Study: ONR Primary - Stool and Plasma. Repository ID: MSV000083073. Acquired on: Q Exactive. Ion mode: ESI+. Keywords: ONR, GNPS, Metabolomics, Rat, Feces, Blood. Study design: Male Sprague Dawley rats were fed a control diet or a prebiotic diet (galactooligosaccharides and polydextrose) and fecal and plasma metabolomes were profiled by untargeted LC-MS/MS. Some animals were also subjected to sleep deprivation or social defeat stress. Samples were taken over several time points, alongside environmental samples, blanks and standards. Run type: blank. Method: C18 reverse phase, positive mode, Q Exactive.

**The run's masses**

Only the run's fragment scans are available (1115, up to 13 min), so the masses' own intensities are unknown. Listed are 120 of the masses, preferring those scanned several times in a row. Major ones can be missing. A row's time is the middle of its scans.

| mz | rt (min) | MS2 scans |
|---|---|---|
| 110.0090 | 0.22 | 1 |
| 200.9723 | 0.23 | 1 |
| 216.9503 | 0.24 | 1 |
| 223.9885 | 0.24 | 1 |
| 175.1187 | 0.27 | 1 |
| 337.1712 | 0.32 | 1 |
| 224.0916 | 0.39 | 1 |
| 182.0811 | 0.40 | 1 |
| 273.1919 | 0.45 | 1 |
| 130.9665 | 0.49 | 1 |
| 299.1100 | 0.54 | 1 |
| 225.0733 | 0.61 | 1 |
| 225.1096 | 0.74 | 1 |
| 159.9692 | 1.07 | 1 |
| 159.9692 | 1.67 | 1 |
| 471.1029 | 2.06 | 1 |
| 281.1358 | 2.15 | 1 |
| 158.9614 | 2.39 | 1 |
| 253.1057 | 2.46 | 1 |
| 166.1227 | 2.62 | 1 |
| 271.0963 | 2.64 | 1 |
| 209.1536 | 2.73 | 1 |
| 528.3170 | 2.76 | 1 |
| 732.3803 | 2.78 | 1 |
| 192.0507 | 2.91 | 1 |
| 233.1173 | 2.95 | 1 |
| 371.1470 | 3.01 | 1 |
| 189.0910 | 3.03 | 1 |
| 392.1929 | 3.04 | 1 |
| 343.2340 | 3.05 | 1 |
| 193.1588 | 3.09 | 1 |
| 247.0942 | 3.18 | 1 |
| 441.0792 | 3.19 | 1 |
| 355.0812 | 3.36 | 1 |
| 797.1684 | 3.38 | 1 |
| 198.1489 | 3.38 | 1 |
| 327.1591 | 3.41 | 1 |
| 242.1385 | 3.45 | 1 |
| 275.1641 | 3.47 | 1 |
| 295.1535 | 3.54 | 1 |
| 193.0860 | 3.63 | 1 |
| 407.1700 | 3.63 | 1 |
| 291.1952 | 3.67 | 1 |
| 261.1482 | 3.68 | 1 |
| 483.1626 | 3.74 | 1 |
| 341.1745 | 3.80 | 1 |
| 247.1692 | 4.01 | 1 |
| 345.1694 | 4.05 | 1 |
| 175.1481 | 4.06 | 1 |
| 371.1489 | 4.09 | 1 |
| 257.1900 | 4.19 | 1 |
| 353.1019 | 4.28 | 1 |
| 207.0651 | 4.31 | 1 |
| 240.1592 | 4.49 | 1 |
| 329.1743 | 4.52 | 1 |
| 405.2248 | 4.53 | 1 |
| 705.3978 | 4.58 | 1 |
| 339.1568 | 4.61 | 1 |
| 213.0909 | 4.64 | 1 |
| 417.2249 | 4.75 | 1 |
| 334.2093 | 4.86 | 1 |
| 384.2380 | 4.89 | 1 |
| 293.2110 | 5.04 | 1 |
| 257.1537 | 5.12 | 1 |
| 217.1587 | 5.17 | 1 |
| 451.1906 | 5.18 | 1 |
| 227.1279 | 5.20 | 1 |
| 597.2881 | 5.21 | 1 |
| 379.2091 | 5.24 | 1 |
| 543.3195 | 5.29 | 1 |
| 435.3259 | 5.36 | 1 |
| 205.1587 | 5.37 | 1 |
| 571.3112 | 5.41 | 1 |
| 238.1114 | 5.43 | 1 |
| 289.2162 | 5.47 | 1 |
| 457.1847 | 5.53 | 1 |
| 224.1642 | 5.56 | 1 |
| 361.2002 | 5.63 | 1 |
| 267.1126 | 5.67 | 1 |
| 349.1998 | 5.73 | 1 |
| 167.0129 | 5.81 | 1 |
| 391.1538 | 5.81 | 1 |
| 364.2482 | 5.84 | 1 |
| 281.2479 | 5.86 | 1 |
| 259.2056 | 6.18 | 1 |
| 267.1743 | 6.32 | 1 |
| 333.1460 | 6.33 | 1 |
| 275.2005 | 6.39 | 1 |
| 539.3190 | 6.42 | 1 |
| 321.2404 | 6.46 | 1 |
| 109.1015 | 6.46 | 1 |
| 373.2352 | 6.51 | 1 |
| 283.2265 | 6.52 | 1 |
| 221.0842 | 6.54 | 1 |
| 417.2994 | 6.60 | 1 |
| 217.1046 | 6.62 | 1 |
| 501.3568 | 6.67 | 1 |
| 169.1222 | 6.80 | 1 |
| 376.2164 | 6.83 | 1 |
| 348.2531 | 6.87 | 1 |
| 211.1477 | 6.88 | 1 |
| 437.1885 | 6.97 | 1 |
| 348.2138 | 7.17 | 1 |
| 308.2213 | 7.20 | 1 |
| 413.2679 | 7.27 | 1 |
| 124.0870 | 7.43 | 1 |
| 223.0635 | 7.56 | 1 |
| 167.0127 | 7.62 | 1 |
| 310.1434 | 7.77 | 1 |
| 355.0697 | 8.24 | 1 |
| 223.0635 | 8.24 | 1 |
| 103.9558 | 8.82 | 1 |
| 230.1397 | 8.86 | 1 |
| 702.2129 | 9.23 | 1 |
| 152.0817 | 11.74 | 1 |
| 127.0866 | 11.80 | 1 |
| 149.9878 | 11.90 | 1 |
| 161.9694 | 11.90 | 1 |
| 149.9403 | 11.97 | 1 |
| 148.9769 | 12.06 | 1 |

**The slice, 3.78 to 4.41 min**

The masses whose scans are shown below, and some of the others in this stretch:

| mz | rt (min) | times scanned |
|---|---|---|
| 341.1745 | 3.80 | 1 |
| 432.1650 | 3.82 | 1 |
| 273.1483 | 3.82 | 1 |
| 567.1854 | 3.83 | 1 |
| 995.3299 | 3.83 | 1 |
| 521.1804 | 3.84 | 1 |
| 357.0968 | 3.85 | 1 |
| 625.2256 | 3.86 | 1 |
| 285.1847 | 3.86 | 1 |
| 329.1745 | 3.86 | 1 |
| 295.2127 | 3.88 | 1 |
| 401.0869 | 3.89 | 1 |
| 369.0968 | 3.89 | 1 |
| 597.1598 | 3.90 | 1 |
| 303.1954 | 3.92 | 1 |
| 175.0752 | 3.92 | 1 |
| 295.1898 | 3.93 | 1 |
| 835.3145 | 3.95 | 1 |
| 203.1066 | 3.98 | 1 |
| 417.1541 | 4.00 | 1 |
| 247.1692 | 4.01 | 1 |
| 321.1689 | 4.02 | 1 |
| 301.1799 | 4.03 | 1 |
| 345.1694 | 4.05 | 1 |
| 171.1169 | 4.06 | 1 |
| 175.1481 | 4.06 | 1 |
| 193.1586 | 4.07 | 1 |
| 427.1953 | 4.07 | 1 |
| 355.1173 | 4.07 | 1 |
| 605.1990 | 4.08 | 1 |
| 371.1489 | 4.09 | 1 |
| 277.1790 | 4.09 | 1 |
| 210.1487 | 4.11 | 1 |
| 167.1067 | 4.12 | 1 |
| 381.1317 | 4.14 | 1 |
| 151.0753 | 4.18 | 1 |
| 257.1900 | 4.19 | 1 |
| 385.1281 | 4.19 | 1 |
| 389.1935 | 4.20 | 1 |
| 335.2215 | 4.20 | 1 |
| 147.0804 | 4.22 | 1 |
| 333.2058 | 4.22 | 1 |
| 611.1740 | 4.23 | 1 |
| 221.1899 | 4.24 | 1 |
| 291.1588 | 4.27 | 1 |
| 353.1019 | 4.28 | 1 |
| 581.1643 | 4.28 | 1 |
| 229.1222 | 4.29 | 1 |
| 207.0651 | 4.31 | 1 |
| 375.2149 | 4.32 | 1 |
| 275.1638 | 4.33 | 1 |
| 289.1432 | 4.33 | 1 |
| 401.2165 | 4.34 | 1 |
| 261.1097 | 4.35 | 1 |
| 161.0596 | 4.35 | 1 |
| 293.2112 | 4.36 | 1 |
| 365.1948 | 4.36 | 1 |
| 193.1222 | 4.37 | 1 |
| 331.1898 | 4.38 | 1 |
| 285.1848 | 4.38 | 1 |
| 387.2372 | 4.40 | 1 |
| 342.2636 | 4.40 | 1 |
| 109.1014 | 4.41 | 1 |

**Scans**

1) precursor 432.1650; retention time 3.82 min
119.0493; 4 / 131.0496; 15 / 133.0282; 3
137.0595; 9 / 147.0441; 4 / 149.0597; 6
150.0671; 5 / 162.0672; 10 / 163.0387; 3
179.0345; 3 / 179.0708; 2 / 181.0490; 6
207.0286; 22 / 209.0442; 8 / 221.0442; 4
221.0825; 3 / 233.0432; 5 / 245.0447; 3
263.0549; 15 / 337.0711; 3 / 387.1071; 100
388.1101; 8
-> Likely formula C22H22O8 ([M+NH4]+, ion C22H26NO8+). Estimated probability 0.97. Class: Coumarinolignans.
Peak assignments:
- 131.0496 C9H7O+
- 137.0595 C8H9O2+
- 147.0441 C9H7O2+
- 149.0597 C9H9O2+
- 162.0672 C10H10O2+•
- 181.0490 C9H9O4+
- 207.0286 C10H7O5+
- 209.0442 C10H9O5+
- 263.0549 C13H11O6+
- 387.1071 C20H19O8+ loss of C2H7N
Candidates for C22H22O8 [M+NH4]+, with the chance of each:
- CCOc1ccc(C2Oc3c(c(OC)cc4ccc(=O)oc34)OC2CO)cc1OC: 0.29
- CCOc1ccc(C2Oc3c(OC)cc4ccc(=O)oc4c3OC2CO)cc1OC (in silico): 0.09
- none of these: 0.62

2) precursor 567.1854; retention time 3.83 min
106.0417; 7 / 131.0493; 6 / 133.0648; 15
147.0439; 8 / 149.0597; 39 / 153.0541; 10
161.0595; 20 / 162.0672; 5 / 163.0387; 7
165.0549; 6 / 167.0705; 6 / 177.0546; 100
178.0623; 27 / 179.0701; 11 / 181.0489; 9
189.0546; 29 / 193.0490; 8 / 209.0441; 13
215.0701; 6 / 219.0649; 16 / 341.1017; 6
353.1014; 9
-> Tentative composition C30H31O11+. Estimated probability 0.70.
Peak assignments:
- 131.0493 C9H7O+
- 133.0648 C9H9O+
- 147.0439 C9H7O2+
- 149.0597 C9H9O2+
- 153.0541 C8H9O3+
- 161.0595 C10H9O2+
- 163.0387 C9H7O3+
- 165.0549 C9H9O3+
- 167.0705 C9H11O3+
- 177.0546 C10H9O3+
- 178.0623 C10H10O3+•
- 179.0701 C10H11O3+
- 181.0489 C9H9O4+
- 189.0546 C11H9O3+
- 193.0490 C10H9O4+
- 209.0441 C10H9O5+
- 215.0701 C13H11O3+
- 219.0649 C12H11O4+
- 341.1017 C19H17O6+

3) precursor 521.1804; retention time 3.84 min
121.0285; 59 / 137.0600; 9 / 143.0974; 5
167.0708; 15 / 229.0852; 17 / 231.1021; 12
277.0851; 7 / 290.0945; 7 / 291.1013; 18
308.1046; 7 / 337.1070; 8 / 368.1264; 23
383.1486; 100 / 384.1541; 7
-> Ion formula C29H29O9+; adduct and structure open. Estimated probability 0.93.
Peak assignments:
- 121.0285 C7H5O2+
- 137.0600 C8H9O2+
- 167.0708 C9H11O3+
- 231.1021 C14H15O3+
- 291.1013 C19H15O3+
- 337.1070 C20H17O5+
- 368.1264 C21H20O6+•
- 383.1486 C22H23O6+

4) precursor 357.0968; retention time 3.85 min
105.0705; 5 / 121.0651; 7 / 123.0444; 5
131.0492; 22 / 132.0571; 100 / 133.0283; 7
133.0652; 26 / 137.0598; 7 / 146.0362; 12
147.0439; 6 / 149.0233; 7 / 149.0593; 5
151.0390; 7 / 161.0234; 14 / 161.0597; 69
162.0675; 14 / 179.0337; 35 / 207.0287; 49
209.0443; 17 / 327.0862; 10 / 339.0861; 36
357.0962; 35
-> Likely formula C19H16O7 ([M+H]+, ion C19H17O7+). Estimated probability 0.99. Class: Coumarinolignans.
Peak assignments:
- 105.0705 C8H9+
- 121.0651 C8H9O+
- 123.0444 C7H7O2+
- 131.0492 C9H7O+
- 132.0571 C9H8O+•
- 133.0283 C8H5O2+
- 133.0652 C9H9O+
- 137.0598 C8H9O2+
- 146.0362 C9H6O2+•
- 147.0439 C9H7O2+
- 149.0233 C8H5O3+
- 149.0593 C9H9O2+
- 151.0390 C8H7O3+
- 161.0234 C9H5O3+
- 161.0597 C10H9O2+
- 162.0675 C10H10O2+•
- 179.0337 C9H7O4+
- 207.0287 C10H7O5+
- 209.0443 C10H9O5+
- 327.0862 C18H15O6+ loss of CH2O
- 339.0861 C19H15O6+ loss of H2O
- 357.0962 precursor

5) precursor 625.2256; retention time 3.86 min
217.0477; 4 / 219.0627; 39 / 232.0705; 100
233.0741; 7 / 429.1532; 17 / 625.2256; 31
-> Tentative composition C31H38NaO12+. Estimated probability 0.73.
Peak assignments:
- 217.0477 C10H10NaO4+
- 219.0627 C10H12NaO4+
- 232.0705 C11H13NaO4+•
- 429.1532 C21H26NaO8+
- 625.2256 precursor

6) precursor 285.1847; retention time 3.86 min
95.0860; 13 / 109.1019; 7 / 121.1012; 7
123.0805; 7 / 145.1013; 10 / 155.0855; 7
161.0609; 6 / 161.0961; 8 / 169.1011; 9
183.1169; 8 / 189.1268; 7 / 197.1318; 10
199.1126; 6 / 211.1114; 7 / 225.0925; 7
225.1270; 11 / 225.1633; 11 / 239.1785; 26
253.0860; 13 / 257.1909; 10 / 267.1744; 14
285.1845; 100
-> Ion formula C19H25O2+; adduct and structure open. Estimated probability 1.00.
Peak assignments:
- 95.0860 C7H11+
- 109.1019 C8H13+
- 121.1012 C9H13+
- 123.0805 C8H11O+
- 145.1013 C11H13+
- 155.0855 C12H11+
- 161.0609 C10H9O2+
- 161.0961 C11H13O+
- 169.1011 C13H13+
- 183.1169 C14H15+
- 189.1268 C13H17O+ loss of C6H8O
- 199.1126 C14H15O+ loss of C5H10O
- 211.1114 C15H15O+ loss of C4H10O
- 225.1270 C16H17O+ loss of C3H8O
- 257.1909 C18H25O+ loss of CO
- 267.1744 C19H23O+ loss of H2O
- 285.1845 precursor
Candidates for C19H26O3 [M+H-H2O]+, with the chance of each:
- formestane, CC12CCC3C(CCC4=C(O)C(=O)CCC43C)C1CCC2=O: 0.17
- none of these: 0.83

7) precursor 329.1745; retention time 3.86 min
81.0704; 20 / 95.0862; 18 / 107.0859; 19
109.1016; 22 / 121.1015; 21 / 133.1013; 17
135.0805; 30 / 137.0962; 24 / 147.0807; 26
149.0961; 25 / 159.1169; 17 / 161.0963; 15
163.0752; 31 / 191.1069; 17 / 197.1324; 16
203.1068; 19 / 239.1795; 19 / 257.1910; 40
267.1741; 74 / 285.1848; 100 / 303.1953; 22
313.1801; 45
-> Tentative composition C20H25O4+. This scan alone may not settle the call. Estimated probability 0.87.
Peak assignments:
- 81.0704 C6H9+
- 95.0862 C7H11+
- 107.0859 C8H11+
- 109.1016 C8H13+
- 121.1015 C9H13+
- 133.1013 C10H13+
- 135.0805 C9H11O+
- 137.0962 C9H13O+
- 147.0807 C10H11O+
- 149.0961 C10H13O+
- 159.1169 C12H15+
- 161.0963 C11H13O+
- 163.0752 C10H11O2+
- 191.1069 C12H15O2+
- 197.1324 C15H17+
- 203.1068 C13H15O2+
- 239.1795 C18H23+ loss of C2H2O4
- 257.1910 C18H25O+ loss of C2O3
- 267.1741 C19H23O+ loss of CH2O3
- 285.1848 C19H25O2+ loss of CO2

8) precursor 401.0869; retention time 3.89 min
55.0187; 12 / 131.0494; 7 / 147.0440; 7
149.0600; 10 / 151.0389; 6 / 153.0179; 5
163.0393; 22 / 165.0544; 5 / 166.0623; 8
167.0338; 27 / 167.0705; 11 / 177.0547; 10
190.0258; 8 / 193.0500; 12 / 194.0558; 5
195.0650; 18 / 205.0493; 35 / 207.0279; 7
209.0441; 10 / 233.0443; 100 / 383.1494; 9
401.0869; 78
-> Likely formula C20H16O9 ([M+H]+, ion C20H17O9+). Estimated probability 0.80.
Peak assignments:
- 55.0187 C3H3O+
- 131.0494 C9H7O+
- 147.0440 C9H7O2+
- 149.0600 C9H9O2+
- 151.0389 C8H7O3+
- 153.0179 C7H5O4+
- 163.0393 C9H7O3+
- 165.0544 C9H9O3+
- 167.0338 C8H7O4+
- 167.0705 C9H11O3+
- 177.0547 C10H9O3+
- 193.0500 C10H9O4+
- 195.0650 C10H11O4+
- 205.0493 C11H9O4+
- 209.0441 C10H9O5+
- 233.0443 C12H9O5+
- 401.0869 precursor
Candidates for C20H16O9 [M+H]+, with the chance of each:
- Theaflagallin, O=c1cc(C2Oc3cc(O)cc(O)c3CC2O)cc2cc(O)c(O)c(O)c2c1O: 0.39
- O=c1ccc2c(C3Oc4cc(O)cc(O)c4CC3O)cc(O)c(O)c2c(O)c1O: 0.24
- none of these: 0.37

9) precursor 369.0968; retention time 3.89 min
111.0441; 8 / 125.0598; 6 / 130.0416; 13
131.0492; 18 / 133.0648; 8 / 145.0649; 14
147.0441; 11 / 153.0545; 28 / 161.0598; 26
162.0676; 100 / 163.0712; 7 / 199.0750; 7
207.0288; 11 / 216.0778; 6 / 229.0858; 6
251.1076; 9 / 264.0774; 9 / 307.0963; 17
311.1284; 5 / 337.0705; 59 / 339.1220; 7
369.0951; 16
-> Likely formula C20H16O7 ([M+H]+, ion C20H17O7+). Estimated probability 0.75.
Peak assignments:
- 111.0441 C6H7O2+
- 125.0598 C7H9O2+
- 130.0416 C9H6O+•
- 131.0492 C9H7O+
- 133.0648 C9H9O+
- 145.0649 C10H9O+
- 147.0441 C9H7O2+
- 153.0545 C8H9O3+
- 161.0598 C10H9O2+
- 162.0676 C10H10O2+•
- 199.0750 C13H11O2+
- 207.0288 C10H7O5+
- 229.0858 C14H13O3+
- 251.1076 C17H15O2+
- 307.0963 C19H15O4+ loss of CH2O3
- 337.0705 C19H13O6+ loss of CH4O
- 369.0951 precursor
Candidates for C20H18O8 [M+H-H2O]+, with the chance of each:
- Cleomiscosin A, COc1cc(C2Oc3c(OC)cc4ccc(=O)oc4c3OC2CO)ccc1O: 0.17
- Cleomiscosin B, COc1cc(C2Oc3c(c(OC)cc4ccc(=O)oc34)OC2CO)ccc1O: 0.16
- none of these: 0.67

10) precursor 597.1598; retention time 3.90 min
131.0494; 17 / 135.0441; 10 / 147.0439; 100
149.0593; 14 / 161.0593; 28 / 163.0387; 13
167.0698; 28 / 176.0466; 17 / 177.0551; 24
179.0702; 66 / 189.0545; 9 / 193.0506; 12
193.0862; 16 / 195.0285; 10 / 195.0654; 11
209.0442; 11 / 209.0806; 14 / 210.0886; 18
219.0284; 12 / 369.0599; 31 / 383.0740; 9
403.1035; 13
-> Tentative composition C30H29O13+. Estimated probability 0.55.
Peak assignments:
- 131.0494 C9H7O+
- 135.0441 C8H7O2+
- 147.0439 C9H7O2+
- 149.0593 C9H9O2+
- 161.0593 C10H9O2+
- 163.0387 C9H7O3+
- 167.0698 C9H11O3+
- 176.0466 C10H8O3+•
- 177.0551 C10H9O3+
- 179.0702 C10H11O3+
- 189.0545 C11H9O3+
- 193.0506 C10H9O4+
- 193.0862 C11H13O3+
- 195.0285 C9H7O5+
- 195.0654 C10H11O4+
- 209.0442 C10H9O5+
- 209.0806 C11H13O4+
- 210.0886 C11H14O4+•
- 219.0284 C11H7O5+
- 403.1035 C20H19O9+

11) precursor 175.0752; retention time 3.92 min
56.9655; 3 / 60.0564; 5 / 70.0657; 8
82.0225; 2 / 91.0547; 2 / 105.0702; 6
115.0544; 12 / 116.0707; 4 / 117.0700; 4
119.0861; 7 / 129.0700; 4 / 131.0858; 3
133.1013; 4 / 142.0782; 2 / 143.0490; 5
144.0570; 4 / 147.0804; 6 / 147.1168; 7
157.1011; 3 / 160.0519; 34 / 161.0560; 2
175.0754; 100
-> The ion is best explained as C11H11O2+.
Peak assignments:
- 91.0547 C7H7+ loss of C4H4O2
- 105.0702 C8H9+ loss of C3H2O2
- 115.0544 C9H7+ loss of C2H4O2
- 117.0700 C9H9+ loss of C2H2O2
- 119.0861 C9H11+ loss of C2O2
- 129.0700 C10H9+ loss of CH2O2
- 131.0858 C10H11+ loss of CO2
- 143.0490 C10H7O+ loss of CH4O
- 144.0570 C10H8O+•
- 147.0804 C10H11O+ loss of CO
- 160.0519 C10H8O2+•
- 175.0754 precursor

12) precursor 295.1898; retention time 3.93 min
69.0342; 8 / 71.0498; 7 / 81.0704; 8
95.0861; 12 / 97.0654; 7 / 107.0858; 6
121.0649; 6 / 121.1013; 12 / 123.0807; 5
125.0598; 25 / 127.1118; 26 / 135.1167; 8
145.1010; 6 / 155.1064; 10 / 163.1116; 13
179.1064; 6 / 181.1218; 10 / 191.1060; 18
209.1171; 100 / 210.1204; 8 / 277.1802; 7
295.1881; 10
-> Likely formula C17H26O4 ([M+H]+, ion C17H27O4+). Estimated probability 0.85.
Peak assignments:
- 69.0342 C4H5O+
- 71.0498 C4H7O+
- 81.0704 C6H9+
- 95.0861 C7H11+
- 97.0654 C6H9O+
- 107.0858 C8H11+
- 121.0649 C8H9O+
- 121.1013 C9H13+
- 123.0807 C8H11O+
- 125.0598 C7H9O2+
- 127.1118 C8H15O+
- 135.1167 C10H15+
- 145.1010 C11H13+
- 155.1064 C9H15O2+
- 163.1116 C11H15O+
- 179.1064 C11H15O2+
- 181.1218 C11H17O2+
- 209.1171 C12H17O3+ loss of C5H10O
- 277.1802 C17H25O3+ loss of H2O
- 295.1881 precursor

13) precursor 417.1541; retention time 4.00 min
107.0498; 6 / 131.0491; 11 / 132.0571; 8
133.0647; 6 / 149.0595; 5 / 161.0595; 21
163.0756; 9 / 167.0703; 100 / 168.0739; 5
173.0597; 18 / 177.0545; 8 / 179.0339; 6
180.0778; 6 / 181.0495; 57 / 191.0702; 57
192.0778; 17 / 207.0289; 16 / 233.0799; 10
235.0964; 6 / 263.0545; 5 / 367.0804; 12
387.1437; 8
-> Ion formula C22H25O8+; adduct and structure open. Estimated probability 1.00. Class: Furanoid lignans.
Peak assignments:
- 107.0498 C7H7O+
- 131.0491 C9H7O+
- 133.0647 C9H9O+
- 149.0595 C9H9O2+
- 161.0595 C10H9O2+
- 163.0756 C10H11O2+
- 167.0703 C9H11O3+
- 173.0597 C11H9O2+
- 177.0545 C10H9O3+
- 179.0339 C9H7O4+
- 181.0495 C9H9O4+
- 191.0702 C11H11O3+
- 192.0778 C11H12O3+•
- 207.0289 C10H7O5+
- 235.0964 C13H15O4+
- 387.1437 C21H23O7+ loss of CH2O

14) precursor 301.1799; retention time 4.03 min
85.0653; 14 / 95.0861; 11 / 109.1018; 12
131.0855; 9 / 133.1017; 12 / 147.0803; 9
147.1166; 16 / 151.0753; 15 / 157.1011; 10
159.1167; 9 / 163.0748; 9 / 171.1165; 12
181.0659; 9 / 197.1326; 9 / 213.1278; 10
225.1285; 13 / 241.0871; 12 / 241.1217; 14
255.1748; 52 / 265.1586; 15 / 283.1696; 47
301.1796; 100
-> Ion formula C19H25O3+; adduct and structure open. Estimated probability 0.99.
Peak assignments:
- 85.0653 C5H9O+
- 95.0861 C7H11+
- 109.1018 C8H13+
- 131.0855 C10H11+
- 133.1017 C10H13+
- 147.0803 C10H11O+
- 147.1166 C11H15+
- 151.0753 C9H11O2+
- 157.1011 C12H13+
- 159.1167 C12H15+
- 163.0748 C10H11O2+
- 171.1165 C13H15+
- 197.1326 C15H17+
- 213.1278 C15H17O+ loss of C4H8O2
- 225.1285 C16H17O+ loss of C3H8O2
- 255.1748 C18H23O+ loss of CH2O2
- 265.1586 C19H21O+ loss of 2 H2O
- 283.1696 C19H23O2+ loss of H2O
- 301.1796 precursor

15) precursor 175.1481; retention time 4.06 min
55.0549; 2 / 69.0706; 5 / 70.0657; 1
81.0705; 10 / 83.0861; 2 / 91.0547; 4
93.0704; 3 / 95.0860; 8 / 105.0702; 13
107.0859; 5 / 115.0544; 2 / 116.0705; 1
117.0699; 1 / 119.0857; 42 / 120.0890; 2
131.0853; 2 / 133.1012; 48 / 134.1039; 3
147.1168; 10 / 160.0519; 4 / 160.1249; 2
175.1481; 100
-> Ion formula C13H19+; adduct and structure open. Estimated probability 1.00.
Peak assignments:
- 55.0549 C4H7+
- 69.0706 C5H9+
- 81.0705 C6H9+ loss of C7H10
- 91.0547 C7H7+ loss of C6H12
- 93.0704 C7H9+ loss of C6H10
- 95.0860 C7H11+ loss of C6H8
- 105.0702 C8H9+ loss of C5H10
- 107.0859 C8H11+ loss of C5H8
- 119.0857 C9H11+ loss of C4H8
- 131.0853 C10H11+ loss of C3H8
- 133.1012 C10H13+ loss of C3H6
- 147.1168 C11H15+ loss of C2H4
- 175.1481 precursor

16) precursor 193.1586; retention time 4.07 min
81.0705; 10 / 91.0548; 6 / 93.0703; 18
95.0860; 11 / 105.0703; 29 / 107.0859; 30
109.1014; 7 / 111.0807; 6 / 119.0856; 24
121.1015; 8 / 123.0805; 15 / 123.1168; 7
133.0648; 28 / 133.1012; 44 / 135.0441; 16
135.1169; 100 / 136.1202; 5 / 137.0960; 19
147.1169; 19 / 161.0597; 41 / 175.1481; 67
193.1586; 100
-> Likely formula C13H20O ([M+H]+, ion C13H21O+). Estimated probability 0.98.
Peak assignments:
- 81.0705 C6H9+
- 91.0548 C7H7+
- 93.0703 C7H9+
- 95.0860 C7H11+ loss of C6H10O
- 105.0703 C8H9+ loss of C5H12O
- 107.0859 C8H11+ loss of C5H10O
- 109.1014 C8H13+ loss of C5H8O
- 111.0807 C7H11O+ loss of C6H10
- 119.0856 C9H11+ loss of C4H10O
- 121.1015 C9H13+ loss of C4H8O
- 123.0805 C8H11O+ loss of C5H10
- 123.1168 C9H15+ loss of C4H6O
- 133.1012 C10H13+ loss of C3H8O
- 135.1169 C10H15+ loss of C3H6O
- 137.0960 C9H13O+ loss of C4H8
- 147.1169 C11H15+ loss of C2H6O
- 175.1481 C13H19+ loss of H2O
- 193.1586 precursor
Candidates for C13H20O [M+H]+, with the chance of each:
- CC(=O)CCC1=C(C)C=CCC1(C)C: 0.34
- none of these: 0.66

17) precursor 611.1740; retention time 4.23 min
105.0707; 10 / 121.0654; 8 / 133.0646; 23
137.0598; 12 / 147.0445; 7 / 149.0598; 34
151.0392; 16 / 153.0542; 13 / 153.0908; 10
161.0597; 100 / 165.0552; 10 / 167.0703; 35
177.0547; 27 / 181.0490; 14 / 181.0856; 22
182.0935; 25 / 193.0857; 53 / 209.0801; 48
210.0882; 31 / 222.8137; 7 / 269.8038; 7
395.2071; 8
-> Small ions: 133.0646 C9H9O+, 121.0654 C8H9O+.

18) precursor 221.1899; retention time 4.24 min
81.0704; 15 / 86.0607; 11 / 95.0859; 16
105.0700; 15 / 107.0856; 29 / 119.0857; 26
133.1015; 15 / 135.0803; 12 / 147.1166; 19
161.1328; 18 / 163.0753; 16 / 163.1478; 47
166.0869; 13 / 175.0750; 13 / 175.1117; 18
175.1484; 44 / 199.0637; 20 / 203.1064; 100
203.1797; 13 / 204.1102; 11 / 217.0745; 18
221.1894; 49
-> Ion formula C15H25O+; adduct and structure open. Estimated probability 1.00.
Peak assignments:
- 81.0704 C6H9+
- 95.0859 C7H11+
- 105.0700 C8H9+
- 107.0856 C8H11+
- 119.0857 C9H11+
- 133.1015 C10H13+ loss of C5H12O
- 135.0803 C9H11O+ loss of C6H14
- 147.1166 C11H15+ loss of C4H10O
- 161.1328 C12H17+ loss of C3H8O
- 163.1478 C12H19+ loss of C3H6O
- 175.1484 C13H19+ loss of C2H6O
- 203.1797 C15H23+ loss of H2O
- 221.1894 precursor
Candidates for C15H24O [M+H]+, with the chance of each:
- b-Caryophyllene oxide, C=C1CCC2OC2(C)CCC2C1CC2(C)C: 0.10
- Nootkatol, C=C(C)C1CCC2=CC(O)CC(C)C2(C)C1: 0.05
- none of these: 0.85

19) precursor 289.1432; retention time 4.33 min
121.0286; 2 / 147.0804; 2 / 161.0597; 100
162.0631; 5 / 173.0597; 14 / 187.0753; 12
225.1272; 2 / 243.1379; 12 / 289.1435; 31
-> Tentatively CC1(C(=O)O)CCCC2(C)c3ccc(O)cc3C(=O)CC12 (C17H20O4, [M+H]+). Estimated probability 0.66. Class: Prenol lipids.
Peak assignments:
- 161.0597 C10H9O2+
- 173.0597 C11H9O2+
- 187.0753 C12H11O2+
- 243.1379 C16H19O2+ loss of CH2O2
- 289.1435 precursor
Candidates for C17H20O4 [M+H]+, with the chance of each:
- CC1(C(=O)O)CCCC2(C)c3ccc(O)cc3C(=O)CC12: 0.66
- CC1(C(=O)O)CCCC2(C)c3cc(O)ccc3C(=O)CC12 (in silico): 0.03
- none of these: 0.31

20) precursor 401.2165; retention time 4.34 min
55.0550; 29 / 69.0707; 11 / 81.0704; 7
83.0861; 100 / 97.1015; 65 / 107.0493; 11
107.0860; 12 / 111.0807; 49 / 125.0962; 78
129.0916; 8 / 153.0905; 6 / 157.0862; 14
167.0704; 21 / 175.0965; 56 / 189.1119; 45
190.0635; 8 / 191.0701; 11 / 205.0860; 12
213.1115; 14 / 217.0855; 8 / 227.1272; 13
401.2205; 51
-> Tentative formulas, best first: C20H33O8+, score 0.62. If right, neutral C20H32O8, [M+H]+. If C20H33O8+: assigned ions: 217.0855 C13H13O3+, 205.0860 C12H13O3+, 191.0701 C11H11O3+, 189.1119 C9H17O4+, 175.0965 C8H15O4+, 167.0704 C9H11O3+, 157.0862 C8H13O3+, 153.0905 C9H13O2+, 129.0916 C7H13O2+, 125.0962 C8H13O+, 111.0807 C7H11O+, 107.0860 C8H11+, 107.0493 C7H7O+, 97.1015 C7H13+, 83.0861 C6H11+, 81.0704 C6H9+, 69.0707 C5H9+, 55.0550 C4H7+.

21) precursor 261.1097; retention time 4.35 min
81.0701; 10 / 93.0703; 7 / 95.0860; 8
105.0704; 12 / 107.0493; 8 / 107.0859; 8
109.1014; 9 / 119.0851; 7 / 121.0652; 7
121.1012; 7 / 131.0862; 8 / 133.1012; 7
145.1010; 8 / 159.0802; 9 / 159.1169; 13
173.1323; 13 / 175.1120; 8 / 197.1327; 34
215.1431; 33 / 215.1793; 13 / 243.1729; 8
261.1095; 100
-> Likely formula C13H18O4 ([M+Na]+, ion C13H18NaO4+). This scan alone may not settle the call. Estimated probability 0.71.
Peak assignments:
- 81.0701 C6H9+
- 93.0703 C7H9+
- 95.0860 C7H11+
- 105.0704 C8H9+
- 107.0493 C7H7O+
- 107.0859 C8H11+
- 109.1014 C8H13+
- 119.0851 C9H11+
- 121.0652 C8H9O+
- 121.1012 C9H13+
- 131.0862 C10H11+
- 133.1012 C10H13+
- 145.1010 C11H13+
- 159.0802 C11H11O+
- 159.1169 C12H15+
- 175.1120 C12H15O+ loss of CH3NaO3
- 261.1095 precursor

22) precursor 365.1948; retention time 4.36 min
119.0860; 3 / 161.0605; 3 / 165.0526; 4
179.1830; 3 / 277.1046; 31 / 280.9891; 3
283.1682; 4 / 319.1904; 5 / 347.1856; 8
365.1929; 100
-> Precursor loses H2O to 347.1856, CH2O2 to 319.1904. Small ions: 119.0860 C9H11+.

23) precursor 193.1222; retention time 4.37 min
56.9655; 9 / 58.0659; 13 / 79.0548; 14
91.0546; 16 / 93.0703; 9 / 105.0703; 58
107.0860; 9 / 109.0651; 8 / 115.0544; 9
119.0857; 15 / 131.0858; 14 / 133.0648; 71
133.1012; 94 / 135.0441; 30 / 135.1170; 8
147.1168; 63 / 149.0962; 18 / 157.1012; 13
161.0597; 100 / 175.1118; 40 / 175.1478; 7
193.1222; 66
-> Ion formula C12H17O2+; adduct and structure open. Estimated probability 0.99.
Peak assignments:
- 79.0548 C6H7+
- 91.0546 C7H7+
- 93.0703 C7H9+
- 105.0703 C8H9+ loss of C4H8O2
- 107.0860 C8H11+ loss of C4H6O2
- 109.0651 C7H9O+ loss of C5H8O
- 115.0544 C9H7+
- 119.0857 C9H11+ loss of C3H6O2
- 131.0858 C10H11+ loss of C2H6O2
- 133.0648 C9H9O+ loss of C3H8O
- 133.1012 C10H13+ loss of C2H4O2
- 135.0441 C8H7O2+ loss of C4H10
- 135.1170 C10H15+ loss of C2H2O2
- 147.1168 C11H15+ loss of CH2O2
- 149.0962 C10H13O+ loss of C2H4O
- 157.1012 C12H13+ loss of 2 H2O
- 175.1118 C12H15O+ loss of H2O
- 193.1222 precursor
Candidates for C12H16O2 [M+H]+, with the chance of each:
- Senkyunolide A, CCCCC1OC(=O)C2=C1CCC=C2: 0.10
- none of these: 0.90

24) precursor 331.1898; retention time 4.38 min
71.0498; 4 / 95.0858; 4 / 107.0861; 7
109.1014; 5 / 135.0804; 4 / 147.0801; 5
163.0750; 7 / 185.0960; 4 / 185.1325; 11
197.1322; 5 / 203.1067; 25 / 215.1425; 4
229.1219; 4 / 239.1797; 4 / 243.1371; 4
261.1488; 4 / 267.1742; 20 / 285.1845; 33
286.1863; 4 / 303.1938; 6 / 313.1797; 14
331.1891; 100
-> Precursor loses H2O to 313.1797, CH2O2 to 285.1845, CH2O2 + H2O to 267.1742, C6H10O4 to 185.1325. Small ions: 135.0804 C9H11O+, 109.1014 C8H13+, 107.0861 C8H11+, 95.0858 C7H11+, 71.0498 C4H7O+.

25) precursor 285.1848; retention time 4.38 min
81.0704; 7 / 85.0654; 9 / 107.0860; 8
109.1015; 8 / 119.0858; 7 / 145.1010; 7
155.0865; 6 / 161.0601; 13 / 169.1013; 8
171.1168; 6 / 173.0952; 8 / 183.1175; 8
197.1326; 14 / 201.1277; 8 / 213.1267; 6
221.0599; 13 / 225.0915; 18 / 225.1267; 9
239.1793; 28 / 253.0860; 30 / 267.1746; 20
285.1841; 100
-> Ion formula C19H25O2+; adduct and structure open. Estimated probability 1.00.
Peak assignments:
- 81.0704 C6H9+
- 85.0654 C5H9O+
- 107.0860 C8H11+
- 109.1015 C8H13+
- 119.0858 C9H11+
- 145.1010 C11H13+
- 155.0865 C12H11+
- 161.0601 C10H9O2+
- 169.1013 C13H13+
- 171.1168 C13H15+
- 183.1175 C14H15+
- 197.1326 C15H17+ loss of C4H8O2
- 201.1277 C14H17O+ loss of C5H8O
- 239.1793 C18H23+ loss of CH2O2
- 267.1746 C19H23O+ loss of H2O
- 285.1841 precursor

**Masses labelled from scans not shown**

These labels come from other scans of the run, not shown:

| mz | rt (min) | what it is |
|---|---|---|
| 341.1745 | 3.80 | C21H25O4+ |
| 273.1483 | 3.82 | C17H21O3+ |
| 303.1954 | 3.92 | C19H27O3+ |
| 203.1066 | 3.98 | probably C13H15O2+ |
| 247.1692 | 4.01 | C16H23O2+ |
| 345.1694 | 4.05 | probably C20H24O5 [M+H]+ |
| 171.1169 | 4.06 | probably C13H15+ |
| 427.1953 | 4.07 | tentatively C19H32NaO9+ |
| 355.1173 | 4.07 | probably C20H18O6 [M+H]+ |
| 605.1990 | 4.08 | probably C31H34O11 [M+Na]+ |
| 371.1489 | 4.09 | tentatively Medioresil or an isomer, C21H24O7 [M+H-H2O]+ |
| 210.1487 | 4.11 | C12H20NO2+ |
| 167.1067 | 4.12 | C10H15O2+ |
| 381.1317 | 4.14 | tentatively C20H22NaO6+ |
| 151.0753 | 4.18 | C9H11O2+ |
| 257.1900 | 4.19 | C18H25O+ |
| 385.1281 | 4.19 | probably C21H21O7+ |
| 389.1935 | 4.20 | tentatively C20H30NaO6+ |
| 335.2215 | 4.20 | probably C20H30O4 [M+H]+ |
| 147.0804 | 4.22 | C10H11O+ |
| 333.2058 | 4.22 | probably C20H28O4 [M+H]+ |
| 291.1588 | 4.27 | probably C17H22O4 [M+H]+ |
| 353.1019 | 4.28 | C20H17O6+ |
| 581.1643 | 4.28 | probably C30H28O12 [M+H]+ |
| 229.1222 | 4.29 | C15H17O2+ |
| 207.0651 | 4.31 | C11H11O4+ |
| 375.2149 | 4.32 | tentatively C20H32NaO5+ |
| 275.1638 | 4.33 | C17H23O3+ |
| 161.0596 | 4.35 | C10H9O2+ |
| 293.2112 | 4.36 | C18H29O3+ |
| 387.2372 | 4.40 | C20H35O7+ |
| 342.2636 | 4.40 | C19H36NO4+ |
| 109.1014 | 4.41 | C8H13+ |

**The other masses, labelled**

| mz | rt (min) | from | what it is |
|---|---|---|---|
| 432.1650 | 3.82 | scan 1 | probably C22H22O8 [M+NH4]+ |
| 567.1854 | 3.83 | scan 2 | tentatively C30H31O11+ |
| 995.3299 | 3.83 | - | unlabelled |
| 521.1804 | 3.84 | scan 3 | C29H29O9+ |
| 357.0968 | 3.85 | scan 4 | probably C19H16O7 [M+H]+ |
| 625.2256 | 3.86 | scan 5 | tentatively C31H38NaO12+ |
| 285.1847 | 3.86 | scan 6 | C19H25O2+ |
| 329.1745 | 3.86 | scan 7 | tentatively C20H25O4+ |
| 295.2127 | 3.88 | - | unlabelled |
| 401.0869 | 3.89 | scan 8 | probably C20H16O9 [M+H]+ |
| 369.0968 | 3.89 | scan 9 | probably C20H16O7 [M+H]+ |
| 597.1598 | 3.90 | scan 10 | tentatively C30H29O13+ |
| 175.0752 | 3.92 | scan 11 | C11H11O2+ |
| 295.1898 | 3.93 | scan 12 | probably C17H26O4 [M+H]+ |
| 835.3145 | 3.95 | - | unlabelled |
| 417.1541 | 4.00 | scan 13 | C22H25O8+ |
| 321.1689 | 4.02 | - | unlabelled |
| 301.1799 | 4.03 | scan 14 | C19H25O3+ |
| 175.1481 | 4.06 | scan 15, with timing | probably [M+H-H2O]+ of the molecule that gives 193.1586 (C13H20O) |
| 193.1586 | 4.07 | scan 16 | probably C13H20O [M+H]+ |
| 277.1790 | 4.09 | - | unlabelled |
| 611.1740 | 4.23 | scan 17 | unlabelled |
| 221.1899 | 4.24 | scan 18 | C15H25O+ |
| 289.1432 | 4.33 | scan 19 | tentatively CC1(C(=O)O)CCCC2(C)c3ccc(O)cc3C(=O)CC12, C17H20O4 [M+H]+ |
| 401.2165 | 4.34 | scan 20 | unlabelled |
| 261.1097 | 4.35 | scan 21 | probably C13H18O4 [M+Na]+ |
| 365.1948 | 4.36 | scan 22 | unlabelled |
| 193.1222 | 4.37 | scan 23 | C12H17O2+ |
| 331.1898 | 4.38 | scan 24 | unlabelled |
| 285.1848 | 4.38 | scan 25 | C19H25O2+ |

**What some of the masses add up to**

- At 4.07 min, 2 masses probably come from one molecule, C13H20O: 193.1586 [M+H]+ and 175.1481 [M+H-H2O]+.